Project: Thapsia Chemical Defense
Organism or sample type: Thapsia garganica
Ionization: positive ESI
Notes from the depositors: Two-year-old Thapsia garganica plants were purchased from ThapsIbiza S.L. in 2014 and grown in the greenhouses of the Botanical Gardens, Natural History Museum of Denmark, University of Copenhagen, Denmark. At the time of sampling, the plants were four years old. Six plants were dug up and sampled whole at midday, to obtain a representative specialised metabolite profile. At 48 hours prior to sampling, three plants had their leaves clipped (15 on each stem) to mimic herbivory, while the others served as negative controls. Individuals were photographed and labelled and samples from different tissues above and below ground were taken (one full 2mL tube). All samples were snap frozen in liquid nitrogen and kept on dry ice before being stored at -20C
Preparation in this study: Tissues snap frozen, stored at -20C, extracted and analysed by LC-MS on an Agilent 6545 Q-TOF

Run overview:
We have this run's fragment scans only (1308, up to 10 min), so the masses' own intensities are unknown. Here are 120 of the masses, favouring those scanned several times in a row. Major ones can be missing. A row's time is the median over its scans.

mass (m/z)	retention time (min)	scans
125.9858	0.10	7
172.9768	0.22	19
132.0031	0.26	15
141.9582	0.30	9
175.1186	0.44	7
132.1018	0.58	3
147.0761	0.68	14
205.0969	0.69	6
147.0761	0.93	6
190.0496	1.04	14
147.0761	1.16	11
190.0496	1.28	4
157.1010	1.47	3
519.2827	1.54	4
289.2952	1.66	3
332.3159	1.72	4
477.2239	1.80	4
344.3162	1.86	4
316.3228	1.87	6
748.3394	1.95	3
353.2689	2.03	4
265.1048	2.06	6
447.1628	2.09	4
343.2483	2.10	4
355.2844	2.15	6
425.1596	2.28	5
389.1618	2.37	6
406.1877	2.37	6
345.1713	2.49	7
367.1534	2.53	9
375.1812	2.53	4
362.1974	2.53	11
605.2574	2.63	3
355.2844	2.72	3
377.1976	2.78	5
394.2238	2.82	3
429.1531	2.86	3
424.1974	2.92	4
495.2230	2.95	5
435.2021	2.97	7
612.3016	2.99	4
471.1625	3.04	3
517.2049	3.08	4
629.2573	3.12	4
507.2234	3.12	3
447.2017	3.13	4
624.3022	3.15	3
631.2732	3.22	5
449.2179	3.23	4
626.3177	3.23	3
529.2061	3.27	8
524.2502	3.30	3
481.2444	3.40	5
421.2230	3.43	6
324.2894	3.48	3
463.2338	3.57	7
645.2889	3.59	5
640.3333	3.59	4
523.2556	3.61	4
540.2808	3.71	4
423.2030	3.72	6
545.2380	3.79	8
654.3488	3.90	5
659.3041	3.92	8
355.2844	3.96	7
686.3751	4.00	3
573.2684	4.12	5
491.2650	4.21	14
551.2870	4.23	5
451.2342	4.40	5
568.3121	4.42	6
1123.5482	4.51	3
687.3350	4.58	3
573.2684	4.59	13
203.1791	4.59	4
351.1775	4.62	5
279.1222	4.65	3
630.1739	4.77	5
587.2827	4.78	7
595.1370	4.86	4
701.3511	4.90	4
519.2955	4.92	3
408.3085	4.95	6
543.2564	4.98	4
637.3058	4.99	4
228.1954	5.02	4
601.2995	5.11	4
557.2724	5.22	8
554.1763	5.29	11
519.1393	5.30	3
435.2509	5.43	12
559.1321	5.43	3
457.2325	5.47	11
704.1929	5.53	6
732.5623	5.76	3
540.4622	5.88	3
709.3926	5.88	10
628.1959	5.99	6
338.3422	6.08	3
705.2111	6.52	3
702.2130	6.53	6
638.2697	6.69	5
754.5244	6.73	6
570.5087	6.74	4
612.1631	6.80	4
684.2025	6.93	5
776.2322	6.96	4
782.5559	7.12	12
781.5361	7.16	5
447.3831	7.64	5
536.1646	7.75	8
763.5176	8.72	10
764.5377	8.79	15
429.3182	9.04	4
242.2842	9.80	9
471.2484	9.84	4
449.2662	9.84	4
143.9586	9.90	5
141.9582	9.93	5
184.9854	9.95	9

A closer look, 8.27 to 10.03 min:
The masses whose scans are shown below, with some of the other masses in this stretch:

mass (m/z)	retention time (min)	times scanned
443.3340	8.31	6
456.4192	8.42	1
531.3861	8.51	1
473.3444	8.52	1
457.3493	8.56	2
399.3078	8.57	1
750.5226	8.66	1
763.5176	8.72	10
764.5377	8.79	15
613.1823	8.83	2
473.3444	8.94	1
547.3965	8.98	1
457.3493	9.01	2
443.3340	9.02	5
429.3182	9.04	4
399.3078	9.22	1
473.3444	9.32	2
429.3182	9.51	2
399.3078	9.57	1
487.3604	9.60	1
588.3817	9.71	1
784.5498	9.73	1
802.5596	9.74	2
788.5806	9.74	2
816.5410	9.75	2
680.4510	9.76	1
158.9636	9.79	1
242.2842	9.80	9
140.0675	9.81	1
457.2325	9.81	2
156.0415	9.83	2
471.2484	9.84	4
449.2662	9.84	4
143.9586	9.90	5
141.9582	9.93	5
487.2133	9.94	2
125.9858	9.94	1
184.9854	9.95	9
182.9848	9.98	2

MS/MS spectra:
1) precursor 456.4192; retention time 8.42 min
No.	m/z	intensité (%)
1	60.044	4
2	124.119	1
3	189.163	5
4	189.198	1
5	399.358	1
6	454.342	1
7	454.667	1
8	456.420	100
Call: Ion formula probably C31H54NO+. Confidence 0.71.
Annotated peaks: m/z 456.420 C31H54NO+ precursor | m/z 189.163 C14H21+ | m/z 60.044 C2H6NO+
Possible structures for C31H53NO [M+H]+ (probability): 17% C=C(C)C1CCC2(CCN)CCC3(C)C(CCC4C5(C)CCC(O)C(C)(C)C5CCC43C)C12 | 9% C=C(C)C1CCC2(CNC)CCC3(C)C(CCC4C5(C)CCC(O)C(C)(C)C5CCC43C)C12 | 6% C=C(C)C1CCC2(COC)CCC3(C)C(CCC4C5(C)CCCNC(C)(C)C5CCC43C)C12 | 5% CNC1CCC2(C)C(CCC3(C)C2CCC2C4C5OCC4(CCC5(C)C)CCC23C)C1(C)C | 5% C=C(C)C1CCC2(CC)CCC3(C)C(CCC4C5(C)CCC(N)C(C)(CO)C5CCC43C)C12 | 58% not listed

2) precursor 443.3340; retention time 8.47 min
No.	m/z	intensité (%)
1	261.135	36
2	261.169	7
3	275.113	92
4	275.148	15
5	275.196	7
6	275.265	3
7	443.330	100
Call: Ion formula probably C23H48NaO6+. A better scan would help confirm this.

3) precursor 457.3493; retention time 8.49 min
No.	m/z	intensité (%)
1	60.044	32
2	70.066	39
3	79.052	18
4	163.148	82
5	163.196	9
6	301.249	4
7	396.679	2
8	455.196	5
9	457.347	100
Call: By mass alone: 163.148 C12H19+, 60.044 C2H6NO+.

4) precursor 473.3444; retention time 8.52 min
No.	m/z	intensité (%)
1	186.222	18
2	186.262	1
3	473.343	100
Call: Ion formula probably C24H50NaO7+. A better scan would help confirm this.

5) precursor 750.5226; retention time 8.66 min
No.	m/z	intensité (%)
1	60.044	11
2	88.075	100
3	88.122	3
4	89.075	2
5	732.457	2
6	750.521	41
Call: By mass alone: 88.075 C4H10NO+, 60.044 C2H6NO+.

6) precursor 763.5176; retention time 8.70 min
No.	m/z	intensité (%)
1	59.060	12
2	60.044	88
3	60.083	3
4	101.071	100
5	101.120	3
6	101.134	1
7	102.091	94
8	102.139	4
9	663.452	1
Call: By mass alone: 102.091 C5H12NO+, 101.071 C4H9N2O+, 60.044 C2H6NO+, 59.060 C2H7N2+.

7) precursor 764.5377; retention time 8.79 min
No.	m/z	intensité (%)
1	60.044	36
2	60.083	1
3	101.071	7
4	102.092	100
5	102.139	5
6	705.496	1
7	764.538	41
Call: By mass alone: 101.071 C4H9N2O+, 60.044 C2H6NO+.

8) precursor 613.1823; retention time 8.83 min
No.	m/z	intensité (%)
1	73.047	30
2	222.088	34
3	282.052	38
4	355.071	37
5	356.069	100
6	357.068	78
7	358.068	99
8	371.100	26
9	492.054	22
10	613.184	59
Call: Likely siloxane background ion. A better scan would help confirm this. Confidence 0.93.

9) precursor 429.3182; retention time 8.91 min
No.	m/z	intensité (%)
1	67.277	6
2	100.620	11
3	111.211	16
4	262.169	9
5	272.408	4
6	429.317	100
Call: Ion formula probably C22H46NaO6+. A better scan would help confirm this.

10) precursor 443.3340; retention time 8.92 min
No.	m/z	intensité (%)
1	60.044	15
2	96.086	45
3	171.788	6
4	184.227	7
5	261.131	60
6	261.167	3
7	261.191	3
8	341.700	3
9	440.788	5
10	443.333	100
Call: Ion formula probably C23H48NaO6+. A better scan would help confirm this.

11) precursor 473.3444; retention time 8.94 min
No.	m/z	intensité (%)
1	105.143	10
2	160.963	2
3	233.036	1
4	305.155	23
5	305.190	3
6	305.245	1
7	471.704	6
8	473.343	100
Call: [M+Na]+ of C24H50O7; a weak lead is Hexaethylene glycol monododecyl ether, CCCCCCCCCCCCOCCOCCOCCOCCOCCOCCO or something close to it. Confidence 0.52. Likely class: Organooxygen compounds.
Annotated peaks: m/z 473.343 C24H50NaO7+ precursor | m/z 305.155 C12H26NaO7+

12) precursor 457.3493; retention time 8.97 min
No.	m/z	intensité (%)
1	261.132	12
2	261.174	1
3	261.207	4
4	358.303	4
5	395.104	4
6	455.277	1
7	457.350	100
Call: Ion formula probably C24H50NaO6+. A better scan would help confirm this.

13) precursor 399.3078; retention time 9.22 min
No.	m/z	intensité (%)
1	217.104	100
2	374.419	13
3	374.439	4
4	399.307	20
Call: Ion formula probably C21H44NaO5+. Confidence 0.86.
Annotated peaks: m/z 399.307 C21H44NaO5+ precursor | m/z 217.104 C8H18NaO5+
Possible structures for C21H44O5 [M+Na]+ (probability): 38% 2-[2-[2-(2-tridecoxyethoxy)ethoxy]ethoxy]ethanol, CCCCCCCCCCCCCOCCOCCOCCOCCO | 4% 2-[2-[2-(2-tridecan-5-yloxyethoxy)ethoxy]ethoxy]ethanol, CCCCCCCCC(CCCC)OCCOCCOCCOCCO | 58% not listed

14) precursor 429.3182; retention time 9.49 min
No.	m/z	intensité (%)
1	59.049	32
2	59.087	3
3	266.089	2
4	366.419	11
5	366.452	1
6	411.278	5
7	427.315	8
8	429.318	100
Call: Ion formula probably C22H46NaO6+. A better scan would help confirm this. Confidence 0.79.
Annotated peaks: m/z 59.049 C3H7O+

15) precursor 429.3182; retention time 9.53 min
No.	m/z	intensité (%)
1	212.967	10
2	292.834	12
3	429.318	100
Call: Ion formula probably C22H46NaO6+. A better scan would help confirm this.

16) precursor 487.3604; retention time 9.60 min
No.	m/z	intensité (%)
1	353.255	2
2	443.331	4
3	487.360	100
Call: Ion formula probably C25H52NaO7+. A better scan would help confirm this. Confidence 0.69.
Annotated peaks: m/z 487.360 C25H52NaO7+ precursor | m/z 443.331 C23H48NaO6+ (C2H4O lost)
Possible structures for C25H52O7 [M+Na]+ (probability): 14% CCCCCCCCCCCCCOCCOCCOCCOCCOCCOCCO | 3% CC(C)CCCCCCCCCCOCCOCCOCCOCCOCCOCCO | 83% not listed

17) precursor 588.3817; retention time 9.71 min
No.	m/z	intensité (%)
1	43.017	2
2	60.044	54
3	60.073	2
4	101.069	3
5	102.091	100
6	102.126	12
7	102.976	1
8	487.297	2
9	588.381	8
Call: By mass alone: 102.091 C5H12NO+, 60.044 C2H6NO+.

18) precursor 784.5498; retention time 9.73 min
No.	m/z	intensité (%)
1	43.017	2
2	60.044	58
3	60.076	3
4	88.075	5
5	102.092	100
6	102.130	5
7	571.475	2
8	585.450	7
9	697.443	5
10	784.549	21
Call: Ion formula probably C43H79NO9P+.
Annotated peaks: m/z 784.549 C43H79NO9P+ precursor | m/z 697.443 C38H66O9P+ (C5H13N lost) | m/z 585.450 C37H61O5+ | m/z 102.092 C5H12NO+ | m/z 88.075 C4H10NO+ | m/z 60.044 C2H6NO+

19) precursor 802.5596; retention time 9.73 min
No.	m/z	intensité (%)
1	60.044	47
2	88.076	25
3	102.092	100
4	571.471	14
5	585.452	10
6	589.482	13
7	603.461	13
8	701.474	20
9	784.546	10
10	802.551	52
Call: Neutral losses: H2O to 784.546. By mass alone: 88.076 C4H10NO+, 60.044 C2H6NO+.

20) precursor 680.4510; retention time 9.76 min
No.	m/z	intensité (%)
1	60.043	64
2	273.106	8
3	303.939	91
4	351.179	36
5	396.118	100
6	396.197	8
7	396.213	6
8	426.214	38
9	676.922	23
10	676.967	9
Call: Ion formula probably C34H67NO10P+. A better scan would help confirm this.

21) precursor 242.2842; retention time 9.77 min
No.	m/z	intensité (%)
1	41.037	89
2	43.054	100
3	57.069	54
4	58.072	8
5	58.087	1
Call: Composition C16H36N+; not identified further. Confidence 1.00. Likely class: Organonitrogen compounds.
Annotated peaks: m/z 57.069 C4H9+ | m/z 43.054 C3H7+

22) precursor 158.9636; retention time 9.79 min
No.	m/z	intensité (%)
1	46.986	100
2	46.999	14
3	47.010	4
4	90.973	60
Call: Likely salt cluster ion. Confidence 0.80.

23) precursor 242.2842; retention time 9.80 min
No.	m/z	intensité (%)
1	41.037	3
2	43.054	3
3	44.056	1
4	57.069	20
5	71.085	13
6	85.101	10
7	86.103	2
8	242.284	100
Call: Composition C16H36N+; not identified further. Confidence 1.00.
Annotated peaks: m/z 242.284 C16H36N+ precursor | m/z 85.101 C6H13+ | m/z 71.085 C5H11+ | m/z 57.069 C4H9+ | m/z 43.054 C3H7+

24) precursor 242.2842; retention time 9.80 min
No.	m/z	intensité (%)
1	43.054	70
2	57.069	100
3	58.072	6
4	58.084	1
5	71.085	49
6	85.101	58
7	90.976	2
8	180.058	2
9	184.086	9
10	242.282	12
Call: Composition C16H36N+; not identified further. Confidence 1.00. Likely class: Organonitrogen compounds.
Annotated peaks: m/z 242.282 C16H36N+ precursor | m/z 85.101 C6H13+ | m/z 71.085 C5H11+ | m/z 57.069 C4H9+ | m/z 43.054 C3H7+

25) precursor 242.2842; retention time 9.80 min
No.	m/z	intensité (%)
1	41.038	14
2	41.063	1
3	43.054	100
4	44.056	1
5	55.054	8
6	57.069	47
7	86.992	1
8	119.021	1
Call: Composition C16H36N+; not identified further. Confidence 1.00. Likely class: Organonitrogen compounds.
Annotated peaks: m/z 57.069 C4H9+ | m/z 55.054 C4H7+ | m/z 43.054 C3H7+ | m/z 41.038 C3H5+

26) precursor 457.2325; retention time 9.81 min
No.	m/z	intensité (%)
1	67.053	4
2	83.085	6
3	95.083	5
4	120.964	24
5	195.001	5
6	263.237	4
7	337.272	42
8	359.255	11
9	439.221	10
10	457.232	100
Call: Composition C21H39NaO7P+; not identified further.

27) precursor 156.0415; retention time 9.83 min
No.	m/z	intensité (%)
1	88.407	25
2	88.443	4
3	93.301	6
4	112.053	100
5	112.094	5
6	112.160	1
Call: Ion formula probably C3H11NO4P+. A better scan would help confirm this. Confidence 0.64.

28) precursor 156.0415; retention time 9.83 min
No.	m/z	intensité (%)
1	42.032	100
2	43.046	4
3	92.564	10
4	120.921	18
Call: Ion formula probably C3H11NO4P+. A better scan would help confirm this. Much of the strong signal is not assigned to this ion.

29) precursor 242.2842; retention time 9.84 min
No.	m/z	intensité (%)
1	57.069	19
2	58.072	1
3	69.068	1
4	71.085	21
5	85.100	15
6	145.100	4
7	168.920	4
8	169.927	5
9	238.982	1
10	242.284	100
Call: Composition C16H36N+; not identified further. Confidence 0.98. Likely class: Organonitrogen compounds. A better scan would help confirm this.
Annotated peaks: m/z 242.284 C16H36N+ precursor | m/z 71.085 C5H11+ | m/z 57.069 C4H9+

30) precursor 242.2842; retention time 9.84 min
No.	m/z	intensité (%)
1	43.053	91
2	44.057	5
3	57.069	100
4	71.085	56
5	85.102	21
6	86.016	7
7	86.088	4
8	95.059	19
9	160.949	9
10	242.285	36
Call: Composition C16H36N+; not identified further. Confidence 1.00. Likely class: Organonitrogen compounds.
Annotated peaks: m/z 242.285 C16H36N+ precursor | m/z 85.102 C6H13+ | m/z 71.085 C5H11+ | m/z 57.069 C4H9+ | m/z 43.053 C3H7+

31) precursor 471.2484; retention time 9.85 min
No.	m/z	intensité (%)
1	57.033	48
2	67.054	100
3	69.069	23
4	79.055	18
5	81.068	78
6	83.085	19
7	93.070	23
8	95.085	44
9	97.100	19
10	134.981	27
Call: C22H41NaO7P+; most likely C22H41O7P as [M+Na]+. No structure assigned. Confidence 0.90. Likely class: Glycerophospholipids. A better scan would help confirm this.
Annotated peaks: m/z 134.981 CH5NaO4P+ | m/z 95.085 C7H11+ | m/z 93.070 C7H9+ | m/z 83.085 C6H11+ | m/z 79.055 C6H7+ | m/z 67.054 C5H7+ | m/z 57.033 C3H5O+
Possible structures for C22H41O7P [M+Na]+ (probability): 37% CCCCCC=CCC=CCCCCCCCC(=O)OCC(O)COP(=O)(O)OC | 4% CCCCCC=CCC=CCCCCCCCC(=O)OC(CO)COP(=O)(O)OC (in silico) | 59% not listed

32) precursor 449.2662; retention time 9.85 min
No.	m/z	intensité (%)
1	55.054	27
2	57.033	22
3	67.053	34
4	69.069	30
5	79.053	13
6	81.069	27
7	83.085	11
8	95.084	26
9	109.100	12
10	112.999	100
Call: Elutes with scan 31, and together they fit one molecule, C22H41O7P, as [M+Na]+ there and [M+H]+ here. [M+H]+ of C22H41O7P; a weak lead is CCCCCC=CCC=CCCCCCCCC(=O)OCC(O)COP(=O)(O)OC or something close to it. Confidence 0.52. Likely class: Glycerophospholipids.
Annotated peaks: m/z 112.999 CH6O4P+ | m/z 109.100 C8H13+ | m/z 83.085 C6H11+ | m/z 81.069 C6H9+ | m/z 69.069 C5H9+ | m/z 67.053 C5H7+ | m/z 57.033 C3H5O+ | m/z 55.054 C4H7+
Possible structures for C22H41O7P [M+H]+ (probability): 30% CCCCCC=CCC=CCCCCCCCC(=O)OCC(O)COP(=O)(O)OC | 70% not listed

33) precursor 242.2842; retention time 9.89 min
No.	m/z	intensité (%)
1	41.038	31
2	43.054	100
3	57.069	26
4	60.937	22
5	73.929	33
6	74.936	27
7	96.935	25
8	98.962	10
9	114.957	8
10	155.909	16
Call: Composition C16H36N+; not identified further. Confidence 0.99. Likely class: Organonitrogen compounds.
Annotated peaks: m/z 57.069 C4H9+ | m/z 43.054 C3H7+ | m/z 41.038 C3H5+

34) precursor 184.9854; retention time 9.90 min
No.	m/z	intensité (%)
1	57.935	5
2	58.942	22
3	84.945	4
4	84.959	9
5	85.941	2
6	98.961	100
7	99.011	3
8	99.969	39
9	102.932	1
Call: Likely inorganic or metal-containing ion. Confidence 0.80.

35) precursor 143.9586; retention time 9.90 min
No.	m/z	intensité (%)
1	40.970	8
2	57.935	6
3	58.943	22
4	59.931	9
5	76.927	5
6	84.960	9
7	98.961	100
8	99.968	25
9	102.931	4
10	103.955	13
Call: Likely inorganic or metal-containing ion. Confidence 0.80.

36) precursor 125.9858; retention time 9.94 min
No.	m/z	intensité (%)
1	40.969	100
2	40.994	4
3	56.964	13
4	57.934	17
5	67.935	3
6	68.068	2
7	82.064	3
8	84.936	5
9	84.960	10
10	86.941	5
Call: Likely inorganic or metal-containing ion. Confidence 0.80.

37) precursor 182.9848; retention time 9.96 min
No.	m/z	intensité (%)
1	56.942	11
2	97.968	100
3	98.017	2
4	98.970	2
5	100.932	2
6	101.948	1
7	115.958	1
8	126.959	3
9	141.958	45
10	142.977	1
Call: Likely inorganic or metal-containing ion. Confidence 0.80.

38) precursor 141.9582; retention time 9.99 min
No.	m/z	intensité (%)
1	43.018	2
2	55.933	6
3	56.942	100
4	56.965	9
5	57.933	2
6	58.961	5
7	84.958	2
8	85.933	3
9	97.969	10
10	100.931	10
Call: Likely inorganic or metal-containing ion. Confidence 0.80.

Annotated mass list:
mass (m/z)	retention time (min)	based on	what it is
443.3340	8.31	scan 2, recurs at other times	tentatively C23H48NaO6+ (perhaps background, or a peak's tail)
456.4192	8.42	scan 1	tentatively C31H54NO+
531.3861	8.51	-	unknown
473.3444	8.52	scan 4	tentatively C24H50NaO7+
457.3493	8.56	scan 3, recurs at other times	unknown (perhaps background, or a peak's tail)
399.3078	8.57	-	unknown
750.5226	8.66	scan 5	unknown
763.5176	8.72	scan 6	unknown
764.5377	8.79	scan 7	unknown
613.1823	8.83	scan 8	probably a siloxane background ion
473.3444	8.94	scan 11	tentatively Hexaethylene glycol monododecyl ether or an isomer, C24H50O7 [M+Na]+, usually a lab contaminant
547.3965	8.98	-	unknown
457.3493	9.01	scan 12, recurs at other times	tentatively C24H50NaO6+ (perhaps background, or a peak's tail)
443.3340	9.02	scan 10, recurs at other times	tentatively C23H48NaO6+ (perhaps background, or a peak's tail)
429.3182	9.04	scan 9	tentatively C22H46NaO6+
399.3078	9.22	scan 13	tentatively C21H44NaO5+
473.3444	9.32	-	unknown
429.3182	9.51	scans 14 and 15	tentatively C22H46NaO6+
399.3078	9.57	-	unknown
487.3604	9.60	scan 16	tentatively C25H52NaO7+
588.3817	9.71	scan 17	unknown
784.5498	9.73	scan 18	tentatively C43H79NO9P+
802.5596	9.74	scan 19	unknown
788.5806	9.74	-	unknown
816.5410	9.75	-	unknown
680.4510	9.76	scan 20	tentatively C34H67NO10P+
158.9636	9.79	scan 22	probably a salt cluster ion
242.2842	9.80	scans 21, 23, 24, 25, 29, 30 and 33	C16H36N+
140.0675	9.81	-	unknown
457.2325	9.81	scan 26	probably C21H39NaO7P+
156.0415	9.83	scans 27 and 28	tentatively C3H11NO4P+
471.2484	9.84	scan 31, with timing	probably [M+Na]+ of the molecule that gives 449.2662 (tentatively CCCCCC=CCC=CCCCCCCCC(=O)OCC(O)COP(=O)(O)OC or an isomer)
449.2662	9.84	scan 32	tentatively CCCCCC=CCC=CCCCCCCCC(=O)OCC(O)COP(=O)(O)OC or an isomer, C22H41O7P [M+H]+
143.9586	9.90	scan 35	probably an inorganic or metal-containing ion
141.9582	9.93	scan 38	probably an inorganic or metal-containing ion
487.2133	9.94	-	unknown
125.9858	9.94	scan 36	probably an inorganic or metal-containing ion
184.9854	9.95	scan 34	probably an inorganic or metal-containing ion
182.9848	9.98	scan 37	probably an inorganic or metal-containing ion

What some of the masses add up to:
- At 9.84 min, 2 masses probably come from one molecule, tentatively CCCCCC=CCC=CCCCCCCCC(=O)OCC(O)COP(=O)(O)OC or an isomer (C22H41O7P): 449.2662 [M+H]+ and 471.2484 [M+Na]+.